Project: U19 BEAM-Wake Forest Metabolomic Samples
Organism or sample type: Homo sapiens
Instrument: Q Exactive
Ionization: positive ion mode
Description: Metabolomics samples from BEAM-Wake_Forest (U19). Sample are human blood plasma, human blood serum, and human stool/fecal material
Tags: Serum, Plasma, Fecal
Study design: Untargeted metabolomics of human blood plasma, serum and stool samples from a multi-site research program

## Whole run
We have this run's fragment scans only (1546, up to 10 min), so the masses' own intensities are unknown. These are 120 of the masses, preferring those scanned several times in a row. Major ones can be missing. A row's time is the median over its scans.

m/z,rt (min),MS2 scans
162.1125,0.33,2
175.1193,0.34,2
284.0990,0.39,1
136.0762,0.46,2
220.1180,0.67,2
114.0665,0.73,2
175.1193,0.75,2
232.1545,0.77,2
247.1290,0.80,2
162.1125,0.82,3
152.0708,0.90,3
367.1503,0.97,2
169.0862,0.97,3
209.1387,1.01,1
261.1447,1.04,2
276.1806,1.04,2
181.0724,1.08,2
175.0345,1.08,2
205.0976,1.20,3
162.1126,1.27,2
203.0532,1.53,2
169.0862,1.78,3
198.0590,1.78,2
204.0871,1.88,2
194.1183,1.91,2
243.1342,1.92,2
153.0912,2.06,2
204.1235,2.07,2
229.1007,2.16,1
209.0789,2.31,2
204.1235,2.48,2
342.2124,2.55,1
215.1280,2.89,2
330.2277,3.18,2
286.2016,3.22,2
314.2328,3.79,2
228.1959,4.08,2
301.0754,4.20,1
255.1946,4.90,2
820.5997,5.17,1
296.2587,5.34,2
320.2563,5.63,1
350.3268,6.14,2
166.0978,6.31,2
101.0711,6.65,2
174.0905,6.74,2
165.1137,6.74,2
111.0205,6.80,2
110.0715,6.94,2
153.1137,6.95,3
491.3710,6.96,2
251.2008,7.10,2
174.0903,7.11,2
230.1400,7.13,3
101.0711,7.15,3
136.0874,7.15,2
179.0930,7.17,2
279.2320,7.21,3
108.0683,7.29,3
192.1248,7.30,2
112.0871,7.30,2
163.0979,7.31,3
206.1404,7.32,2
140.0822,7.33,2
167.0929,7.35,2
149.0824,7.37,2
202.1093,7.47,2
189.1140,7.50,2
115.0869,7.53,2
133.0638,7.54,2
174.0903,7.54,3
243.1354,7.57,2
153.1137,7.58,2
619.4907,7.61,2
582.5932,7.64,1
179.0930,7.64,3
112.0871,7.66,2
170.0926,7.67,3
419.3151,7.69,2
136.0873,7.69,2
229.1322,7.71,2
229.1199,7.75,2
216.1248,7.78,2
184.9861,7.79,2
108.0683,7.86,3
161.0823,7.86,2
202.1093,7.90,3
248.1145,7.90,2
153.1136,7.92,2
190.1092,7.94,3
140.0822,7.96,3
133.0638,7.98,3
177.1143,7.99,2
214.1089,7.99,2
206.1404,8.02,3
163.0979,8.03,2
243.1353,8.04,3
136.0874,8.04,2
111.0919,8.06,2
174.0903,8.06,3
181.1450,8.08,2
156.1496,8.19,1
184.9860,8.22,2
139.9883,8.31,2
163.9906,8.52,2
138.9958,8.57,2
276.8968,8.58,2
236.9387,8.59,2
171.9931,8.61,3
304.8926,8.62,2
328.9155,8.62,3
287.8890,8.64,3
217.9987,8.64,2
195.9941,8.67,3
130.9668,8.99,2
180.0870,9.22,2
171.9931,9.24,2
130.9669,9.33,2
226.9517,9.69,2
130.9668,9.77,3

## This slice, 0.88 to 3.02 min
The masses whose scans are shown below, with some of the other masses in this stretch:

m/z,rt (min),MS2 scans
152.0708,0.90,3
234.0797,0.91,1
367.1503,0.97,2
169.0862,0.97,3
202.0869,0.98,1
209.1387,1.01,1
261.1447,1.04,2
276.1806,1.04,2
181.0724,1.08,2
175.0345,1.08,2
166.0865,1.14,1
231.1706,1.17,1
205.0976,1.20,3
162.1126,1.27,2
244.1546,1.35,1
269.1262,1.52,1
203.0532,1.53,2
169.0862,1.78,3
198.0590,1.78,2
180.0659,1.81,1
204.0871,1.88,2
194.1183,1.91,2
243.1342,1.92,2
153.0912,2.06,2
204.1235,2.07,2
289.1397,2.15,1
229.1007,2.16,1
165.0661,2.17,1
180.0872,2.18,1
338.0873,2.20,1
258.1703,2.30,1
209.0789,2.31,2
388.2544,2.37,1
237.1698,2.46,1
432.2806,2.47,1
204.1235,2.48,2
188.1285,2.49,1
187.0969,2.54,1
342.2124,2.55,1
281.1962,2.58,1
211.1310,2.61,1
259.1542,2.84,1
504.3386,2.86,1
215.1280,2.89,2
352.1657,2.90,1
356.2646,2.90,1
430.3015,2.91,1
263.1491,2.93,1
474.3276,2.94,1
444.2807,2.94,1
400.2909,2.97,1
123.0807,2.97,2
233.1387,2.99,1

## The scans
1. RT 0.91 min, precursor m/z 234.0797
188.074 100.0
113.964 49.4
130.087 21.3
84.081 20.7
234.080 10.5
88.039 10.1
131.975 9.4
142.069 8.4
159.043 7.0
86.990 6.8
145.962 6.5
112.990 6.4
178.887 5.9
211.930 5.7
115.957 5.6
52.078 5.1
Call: Ion C9H16NO4S+, likely [M+H]+ of C9H15NO4S; structure open. Estimated probability 0.95.
Fragment ions:
  234.080 = C9H16NO4S+ (precursor)
  188.074 = C8H14NO2S+ (loss of CH2O2)
  142.069 = C7H12NS+ (loss of C2H4O4)
  131.975 = C3H2NO3S+
  130.087 = C6H12NO2+
  113.964 = C3NO2S+
  112.990 = CH5O4S+
  88.039 = C3H6NO2+
  86.990 = C3H3OS+
  84.081 = C5H10N+
Possible structures for C9H15NO4S [M+H]+ (probability):
  CC(C)CC1(C(=O)O)NC(C(=O)O)CS1 (in silico) (0.16)
  not listed (0.84)

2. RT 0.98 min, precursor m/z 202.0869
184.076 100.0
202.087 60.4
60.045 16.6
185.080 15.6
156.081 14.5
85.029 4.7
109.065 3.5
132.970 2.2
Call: Best formula C12H11NO2 as [M+H]+; not identified further.
Fragment ions:
  202.087 = C12H12NO2+ (precursor)
  184.076 = C12H10NO+ (loss of H2O)
  156.081 = C11H10N+ (loss of CH2O2)
  85.029 = C4H5O2+
  60.045 = C2H6NO+

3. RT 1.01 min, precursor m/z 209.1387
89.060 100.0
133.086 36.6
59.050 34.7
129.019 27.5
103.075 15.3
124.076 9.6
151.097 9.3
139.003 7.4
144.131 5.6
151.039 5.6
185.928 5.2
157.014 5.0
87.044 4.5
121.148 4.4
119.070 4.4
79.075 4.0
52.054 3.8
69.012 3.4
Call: Ion C9H21O5+, likely [M+H]+ of C9H20O5; structure open. Estimated probability 0.96. Class: Organooxygen compounds.
Fragment ions:
  151.097 = C6H15O4+ (loss of C3H6O)
  133.086 = C6H13O3+ (loss of C3H8O2)
  119.070 = C5H11O3+ (loss of C4H10O2)
  103.075 = C5H11O2+
  89.060 = C4H9O2+
  87.044 = C4H7O2+
  59.050 = C3H7O+
Possible structures for C9H20O5 [M+H]+ (probability):
  2-[2-[2-(2-hydroxyethoxy)ethoxy]ethoxy]propan-1-ol, CC(CO)OCCOCCOCCO (in silico) (0.16)
  COCCOCCOCCOCCO (0.06)
  not listed (0.78)

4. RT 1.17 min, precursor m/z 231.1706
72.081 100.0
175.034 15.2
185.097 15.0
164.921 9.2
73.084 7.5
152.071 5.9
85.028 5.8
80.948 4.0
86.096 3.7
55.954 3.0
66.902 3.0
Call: Ion C11H23N2O3+, likely [M+H]+ of C11H22N2O3; structure open. Estimated probability 0.93. Class: Carboxylic acids and derivatives.
Fragment ions:
  85.028 = C4H5O2+
  72.081 = C4H10N+
Possible structures for C11H22N2O3 [M+H]+ (probability):
  ValylIsoleucine, CCC(C)C(NC(=O)C(N)C(C)C)C(=O)O (0.23)
  Valylleucine, CC(C)CC(NC(=O)C(N)C(C)C)C(=O)O (0.12)
  not listed (0.65)

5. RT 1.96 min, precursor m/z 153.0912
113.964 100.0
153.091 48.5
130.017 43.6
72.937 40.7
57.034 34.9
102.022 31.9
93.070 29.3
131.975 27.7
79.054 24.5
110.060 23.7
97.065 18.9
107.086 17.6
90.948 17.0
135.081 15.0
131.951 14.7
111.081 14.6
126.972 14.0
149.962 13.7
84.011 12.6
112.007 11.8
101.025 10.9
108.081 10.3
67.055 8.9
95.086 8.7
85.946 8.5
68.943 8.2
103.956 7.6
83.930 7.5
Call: Tentative composition C9H13O2+. Much of the strong signal is not assigned to this ion.

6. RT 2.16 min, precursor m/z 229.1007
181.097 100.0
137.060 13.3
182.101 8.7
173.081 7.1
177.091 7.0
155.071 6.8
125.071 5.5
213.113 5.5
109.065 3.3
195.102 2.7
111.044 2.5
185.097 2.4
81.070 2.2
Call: Ion C10H17N2O2S+, likely [M+H]+ of C10H16N2O2S; structure open. Estimated probability 0.93. Class: Carboxylic acids and derivatives.
Fragment ions:
  181.097 = C9H13N2O2+ (loss of CH4S)
  137.060 = C8H9O2+ (loss of C2H8N2S)
  125.071 = C6H9N2O+

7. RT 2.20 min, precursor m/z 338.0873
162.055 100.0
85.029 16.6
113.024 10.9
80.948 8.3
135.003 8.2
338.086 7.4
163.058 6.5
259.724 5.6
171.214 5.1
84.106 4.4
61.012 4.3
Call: Ion C15H16NO8+, likely [M+H]+ of C15H15NO8; structure open. Estimated probability 0.97.
Fragment ions:
  338.086 = C15H16NO8+ (precursor)
  162.055 = C9H8NO2+
  113.024 = C5H5O3+
  85.029 = C4H5O2+
Possible structures for C15H15NO8 [M+H]+ (probability):
  O=C(O)C1OC(Oc2cnc3c(O)cccc3c2)C(O)C(O)C1O (0.10)
  not listed (0.90)

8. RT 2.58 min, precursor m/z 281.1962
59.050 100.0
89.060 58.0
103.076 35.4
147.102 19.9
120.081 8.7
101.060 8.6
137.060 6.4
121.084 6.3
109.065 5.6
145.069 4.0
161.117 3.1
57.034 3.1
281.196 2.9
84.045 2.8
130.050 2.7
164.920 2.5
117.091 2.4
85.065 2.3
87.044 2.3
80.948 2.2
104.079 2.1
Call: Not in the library, but it fragments like 2,5,8,11,14-Pentaoxahexadecan-16-ol (COCCOCCOCCOCCOCCO) offset by +28.0313 = +C2H4. So [M+H]+ of C13H28O6. The scaffold is a hypothesis.
Fragment ions:
  281.196 = C13H29O6+ (precursor)
  161.117 = C8H17O3+
  147.102 = C7H15O3+
  117.091 = C6H13O2+
  103.076 = C5H11O2+
  89.060 = C4H9O2+
  87.044 = C4H7O2+
  59.050 = C3H7O+

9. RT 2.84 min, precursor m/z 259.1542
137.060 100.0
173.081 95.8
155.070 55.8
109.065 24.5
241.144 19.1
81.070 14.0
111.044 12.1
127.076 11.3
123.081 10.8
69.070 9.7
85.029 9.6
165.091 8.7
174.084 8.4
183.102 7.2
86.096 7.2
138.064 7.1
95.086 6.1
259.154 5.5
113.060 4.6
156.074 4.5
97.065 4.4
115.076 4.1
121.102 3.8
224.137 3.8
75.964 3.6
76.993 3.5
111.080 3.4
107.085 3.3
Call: Ion C13H23O5+, likely [M+H]+ of C13H22O5; structure open. Estimated probability 0.85.
Fragment ions:
  259.154 = C13H23O5+ (precursor)
  241.144 = C13H21O4+ (loss of H2O)
  183.102 = C10H15O3+ (loss of C3H8O2)
  173.081 = C8H13O4+ (loss of C5H10O)
  165.091 = C10H13O2+
  155.070 = C8H11O3+
  137.060 = C8H9O2+
  127.076 = C7H11O2+
  123.081 = C8H11O+
  115.076 = C6H11O2+
  113.060 = C6H9O2+
  111.044 = C6H7O2+
  109.065 = C7H9O+
  97.065 = C6H9O+
  95.086 = C7H11+
  85.029 = C4H5O2+
  81.070 = C6H9+
  69.070 = C5H9+

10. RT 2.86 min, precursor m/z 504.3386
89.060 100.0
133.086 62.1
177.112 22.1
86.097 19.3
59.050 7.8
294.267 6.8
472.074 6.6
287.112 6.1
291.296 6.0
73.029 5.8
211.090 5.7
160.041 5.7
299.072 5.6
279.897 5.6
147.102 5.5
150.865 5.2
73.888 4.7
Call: Ion C22H50NO11+, likely [M+NH4]+ of C22H46O11; structure open. Estimated probability 0.95.
Fragment ions:
  177.112 = C8H17O4+
  147.102 = C7H15O3+
  133.086 = C6H13O3+
  89.060 = C4H9O2+
  73.029 = C3H5O2+
  59.050 = C3H7O+
Possible structures for C22H46O11 [M+NH4]+ (probability):
  CC(O)COC(C)COCCOCCOCCOCCOCCOCCOCCOCCO (in silico) (0.08)
  COCCOCCOCCOCCOCCOCCOCCOCCOCCOCCOC (0.08)
  COCCOCCOCCOCCOCCOCCOCCOCCOCCOCCCO (0.03)
  not listed (0.81)

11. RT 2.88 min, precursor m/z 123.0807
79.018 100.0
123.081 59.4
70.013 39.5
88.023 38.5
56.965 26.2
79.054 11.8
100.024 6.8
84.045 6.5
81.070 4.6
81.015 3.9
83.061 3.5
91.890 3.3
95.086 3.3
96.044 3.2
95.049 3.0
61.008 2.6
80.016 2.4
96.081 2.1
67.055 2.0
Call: Ion C8H11O+, likely [M+H]+ of C8H10O; structure open. Estimated probability 0.98.
Fragment ions:
  123.081 = C8H11O+ (precursor)
  81.070 = C6H9+ (loss of C2H2O)
  79.054 = C6H7+ (loss of C2H4O)
  79.018 = C5H3O+ (loss of C3H8)

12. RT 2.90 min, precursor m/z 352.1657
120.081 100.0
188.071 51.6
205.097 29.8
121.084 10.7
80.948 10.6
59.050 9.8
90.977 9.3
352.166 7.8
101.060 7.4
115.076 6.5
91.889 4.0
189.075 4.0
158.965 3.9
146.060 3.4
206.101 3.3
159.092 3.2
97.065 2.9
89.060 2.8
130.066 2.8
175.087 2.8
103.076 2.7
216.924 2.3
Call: Formula C20H21N3O3, ion [M+H]+. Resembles H-phe-trp-oh (NC(Cc1ccccc1)C(=O)NC(Cc1c[nH]c2ccccc12)C(=O)O) but not peak for peak; possibly an isomer. Belongs to Carboxylic acids and derivatives.
Fragment ions:
  352.166 = C20H22N3O3+ (precursor)
  205.097 = C11H13N2O2+
  188.071 = C11H10NO2+
  175.087 = C10H11N2O+
  159.092 = C10H11N2+
  146.060 = C9H8NO+
  130.066 = C9H8N+
  120.081 = C8H10N+

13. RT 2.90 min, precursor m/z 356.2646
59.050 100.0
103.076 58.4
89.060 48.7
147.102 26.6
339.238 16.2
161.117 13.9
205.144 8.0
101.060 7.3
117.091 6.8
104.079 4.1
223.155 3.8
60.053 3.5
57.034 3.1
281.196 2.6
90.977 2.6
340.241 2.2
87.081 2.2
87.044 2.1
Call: Ion C16H38NO7+, likely [M+NH4]+ of C16H34O7; structure open. Estimated probability 0.99. Class: Organooxygen compounds.
Fragment ions:
  339.238 = C16H35O7+ (loss of NH3)
  161.117 = C8H17O3+
  147.102 = C7H15O3+
  117.091 = C6H13O2+
  103.076 = C5H11O2+
  101.060 = C5H9O2+
  89.060 = C4H9O2+
  59.050 = C3H7O+

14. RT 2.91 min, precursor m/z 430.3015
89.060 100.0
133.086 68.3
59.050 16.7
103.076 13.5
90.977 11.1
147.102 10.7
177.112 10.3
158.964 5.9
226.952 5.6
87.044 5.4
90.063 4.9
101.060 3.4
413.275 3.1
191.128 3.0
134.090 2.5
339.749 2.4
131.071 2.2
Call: Ion C19H44NO9+, likely [M+NH4]+ of C19H40O9; structure open. Estimated probability 0.95. Class: Organooxygen compounds.
Fragment ions:
  177.112 = C8H17O4+
  147.102 = C7H15O3+
  133.086 = C6H13O3+
  103.076 = C5H11O2+
  89.060 = C4H9O2+
  87.044 = C4H7O2+
  59.050 = C3H7O+

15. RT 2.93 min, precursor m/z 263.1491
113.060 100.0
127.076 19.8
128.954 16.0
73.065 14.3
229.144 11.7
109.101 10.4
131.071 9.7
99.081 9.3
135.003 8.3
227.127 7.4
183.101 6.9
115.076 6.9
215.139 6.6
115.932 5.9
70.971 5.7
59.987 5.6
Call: Ion C12H23O6+, likely [M+H]+ of C12H22O6; structure open. Estimated probability 0.94.
Fragment ions:
  227.127 = C12H19O4+ (loss of 2 H2O)
  183.101 = C10H15O3+
  131.071 = C6H11O3+
  127.076 = C7H11O2+
  115.076 = C6H11O2+
  113.060 = C6H9O2+
  109.101 = C8H13+
  99.081 = C6H11O+
  73.065 = C4H9O+
Possible structures for C12H22O6 [M+H]+ (probability):
  1-hydroperoxy-1-(1-hydroperoxycyclohexyl)peroxycyclohexane, OOC1(OOC2(OO)CCCCC2)CCCCC1 (0.06)
  CC1(C)CC(C)(OOC2(C)CC(C)(C)OO2)OO1 (0.05)
  oscr#12, CC1OC(OCCCCCC(=O)O)C(O)CC1O (0.04)
  bis(2-hydroxyethyl) octanedioate, O=C(CCCCCCC(=O)OCCO)OCCO (0.03)
  not listed (0.82)

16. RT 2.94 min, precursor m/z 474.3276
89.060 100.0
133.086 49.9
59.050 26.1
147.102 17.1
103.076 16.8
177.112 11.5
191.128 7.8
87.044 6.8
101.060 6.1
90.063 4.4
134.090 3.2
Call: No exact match. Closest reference: undecaethylene glycol, OCCOCCOCCOCCOCCOCCOCCOCCOCCOCCOCCO ([M+NH4]+ 520.3328), shifted by -46.0055 (-CH2O2). Likely C21H44O10, observed as [M+NH4]+. The link is tentative.
Fragment ions:
  177.112 = C8H17O4+
  133.086 = C6H13O3+
  89.060 = C4H9O2+
  87.044 = C4H7O2+

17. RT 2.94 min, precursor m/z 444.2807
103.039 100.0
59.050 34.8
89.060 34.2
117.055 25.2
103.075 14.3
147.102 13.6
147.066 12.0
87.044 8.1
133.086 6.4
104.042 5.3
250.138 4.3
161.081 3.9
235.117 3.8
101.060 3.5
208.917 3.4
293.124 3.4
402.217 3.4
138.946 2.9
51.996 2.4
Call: Ion C19H42NO10+, likely [M+NH4]+ of C19H38O10; structure open. Estimated probability 1.00. Class: Carboxylic acids and derivatives.
Fragment ions:
  147.102 = C7H15O3+
  147.066 = C6H11O4+
  133.086 = C6H13O3+
  117.055 = C5H9O3+
  103.075 = C5H11O2+
  103.039 = C4H7O3+
  89.060 = C4H9O2+
  87.044 = C4H7O2+
  59.050 = C3H7O+
Possible structures for C19H38O10 [M+NH4]+ (probability):
  CCOC(=O)COCCOCCOCCOCCOCCOCCOCCOC (0.27)
  CCOCCOCCOCCOCCOCCOCCOCCOCC(=O)OC (0.04)
  not listed (0.69)

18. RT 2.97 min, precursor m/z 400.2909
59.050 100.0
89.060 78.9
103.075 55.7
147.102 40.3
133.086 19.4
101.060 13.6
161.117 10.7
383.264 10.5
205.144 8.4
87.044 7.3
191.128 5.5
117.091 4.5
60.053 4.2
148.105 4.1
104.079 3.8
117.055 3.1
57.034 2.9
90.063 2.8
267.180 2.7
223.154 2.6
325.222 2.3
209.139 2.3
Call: Ion C18H42NO8+, likely [M+NH4]+ of C18H38O8; structure open. Estimated probability 0.99. Class: Organooxygen compounds.
Fragment ions:
  383.264 = C18H39O8+ (loss of NH3)
  205.144 = C10H21O4+
  191.128 = C9H19O4+
  161.117 = C8H17O3+
  147.102 = C7H15O3+
  133.086 = C6H13O3+
  117.091 = C6H13O2+
  103.075 = C5H11O2+
  101.060 = C5H9O2+
  89.060 = C4H9O2+
  87.044 = C4H7O2+
  59.050 = C3H7O+

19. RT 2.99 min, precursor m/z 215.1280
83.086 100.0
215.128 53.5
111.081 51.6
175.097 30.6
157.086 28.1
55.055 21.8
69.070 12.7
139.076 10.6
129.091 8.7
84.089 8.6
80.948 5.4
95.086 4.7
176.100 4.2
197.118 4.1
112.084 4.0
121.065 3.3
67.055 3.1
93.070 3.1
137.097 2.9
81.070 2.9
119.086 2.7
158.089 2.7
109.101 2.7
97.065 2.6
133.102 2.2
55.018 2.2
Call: Composition C11H19O4+; not identified further. Estimated probability 1.00.
Fragment ions:
  215.128 = C11H19O4+ (precursor)
  197.118 = C11H17O3+ (loss of H2O)
  175.097 = C8H15O4+ (loss of C3H4)
  157.086 = C8H13O3+ (loss of C3H6O)
  139.076 = C8H11O2+ (loss of C3H8O2)
  129.091 = C7H13O2+ (loss of C4H6O2)
  111.081 = C7H11O+
  95.086 = C7H11+
  83.086 = C6H11+
  69.070 = C5H9+
  55.055 = C4H7+

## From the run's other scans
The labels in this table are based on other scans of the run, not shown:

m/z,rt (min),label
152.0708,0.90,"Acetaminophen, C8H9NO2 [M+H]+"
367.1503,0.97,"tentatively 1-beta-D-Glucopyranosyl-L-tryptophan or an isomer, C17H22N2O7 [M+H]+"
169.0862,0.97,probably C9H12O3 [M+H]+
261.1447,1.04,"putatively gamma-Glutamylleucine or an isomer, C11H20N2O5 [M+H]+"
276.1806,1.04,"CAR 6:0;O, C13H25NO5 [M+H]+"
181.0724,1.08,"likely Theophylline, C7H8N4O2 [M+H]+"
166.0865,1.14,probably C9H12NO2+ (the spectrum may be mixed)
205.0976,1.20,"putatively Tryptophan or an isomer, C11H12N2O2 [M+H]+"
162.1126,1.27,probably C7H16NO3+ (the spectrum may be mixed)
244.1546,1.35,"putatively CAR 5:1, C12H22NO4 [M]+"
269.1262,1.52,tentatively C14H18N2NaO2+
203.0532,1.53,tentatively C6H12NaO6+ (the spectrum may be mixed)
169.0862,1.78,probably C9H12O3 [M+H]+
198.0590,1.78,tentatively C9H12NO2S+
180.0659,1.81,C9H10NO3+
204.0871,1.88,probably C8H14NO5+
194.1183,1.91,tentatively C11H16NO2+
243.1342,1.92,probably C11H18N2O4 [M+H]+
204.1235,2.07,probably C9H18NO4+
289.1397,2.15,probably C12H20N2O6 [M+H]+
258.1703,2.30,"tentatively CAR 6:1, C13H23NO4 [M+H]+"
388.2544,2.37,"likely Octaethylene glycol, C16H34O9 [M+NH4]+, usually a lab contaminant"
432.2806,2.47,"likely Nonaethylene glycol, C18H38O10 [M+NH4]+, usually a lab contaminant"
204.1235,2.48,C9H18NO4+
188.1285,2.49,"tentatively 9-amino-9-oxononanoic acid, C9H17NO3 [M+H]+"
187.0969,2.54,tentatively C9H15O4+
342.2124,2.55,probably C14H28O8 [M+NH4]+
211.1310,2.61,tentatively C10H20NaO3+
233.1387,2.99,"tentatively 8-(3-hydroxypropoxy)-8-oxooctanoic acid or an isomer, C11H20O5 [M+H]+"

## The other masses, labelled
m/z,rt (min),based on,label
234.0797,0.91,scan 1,probably C9H15NO4S [M+H]+
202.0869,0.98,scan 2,probably C12H11NO2 [M+H]+
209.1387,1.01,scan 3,probably C9H20O5 [M+H]+
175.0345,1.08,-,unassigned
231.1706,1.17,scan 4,probably C11H22N2O3 [M+H]+
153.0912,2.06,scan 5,tentatively C9H13O2+ (the spectrum may be mixed)
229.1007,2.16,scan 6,probably C10H16N2O2S [M+H]+
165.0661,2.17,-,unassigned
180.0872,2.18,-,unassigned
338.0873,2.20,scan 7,probably C15H15NO8 [M+H]+
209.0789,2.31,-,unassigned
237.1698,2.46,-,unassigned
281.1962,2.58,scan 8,probably C13H28O6 [M+H]+
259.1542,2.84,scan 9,probably C13H22O5 [M+H]+
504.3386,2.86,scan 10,probably C22H46O11 [M+NH4]+
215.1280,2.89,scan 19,C11H19O4+
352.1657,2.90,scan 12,"tentatively H-phe-trp-oh or an isomer, C20H21N3O3 [M+H]+"
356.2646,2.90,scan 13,"probably C16H34O7 [M+NH4]+, in a PEG-type series, so probably a contaminant"
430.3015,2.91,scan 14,"probably C19H40O9 [M+NH4]+, in a PEG-type series, so probably a contaminant"
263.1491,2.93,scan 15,probably C12H22O6 [M+H]+
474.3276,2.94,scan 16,"probably C21H44O10 [M+NH4]+, in a PEG-type series, so probably a contaminant"
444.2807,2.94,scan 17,probably C19H38O10 [M+NH4]+
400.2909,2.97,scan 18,"probably C18H38O8 [M+NH4]+, in a PEG-type series, so probably a contaminant"
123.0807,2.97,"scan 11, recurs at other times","probably C8H10O [M+H]+ (perhaps background, or a peak's tail)"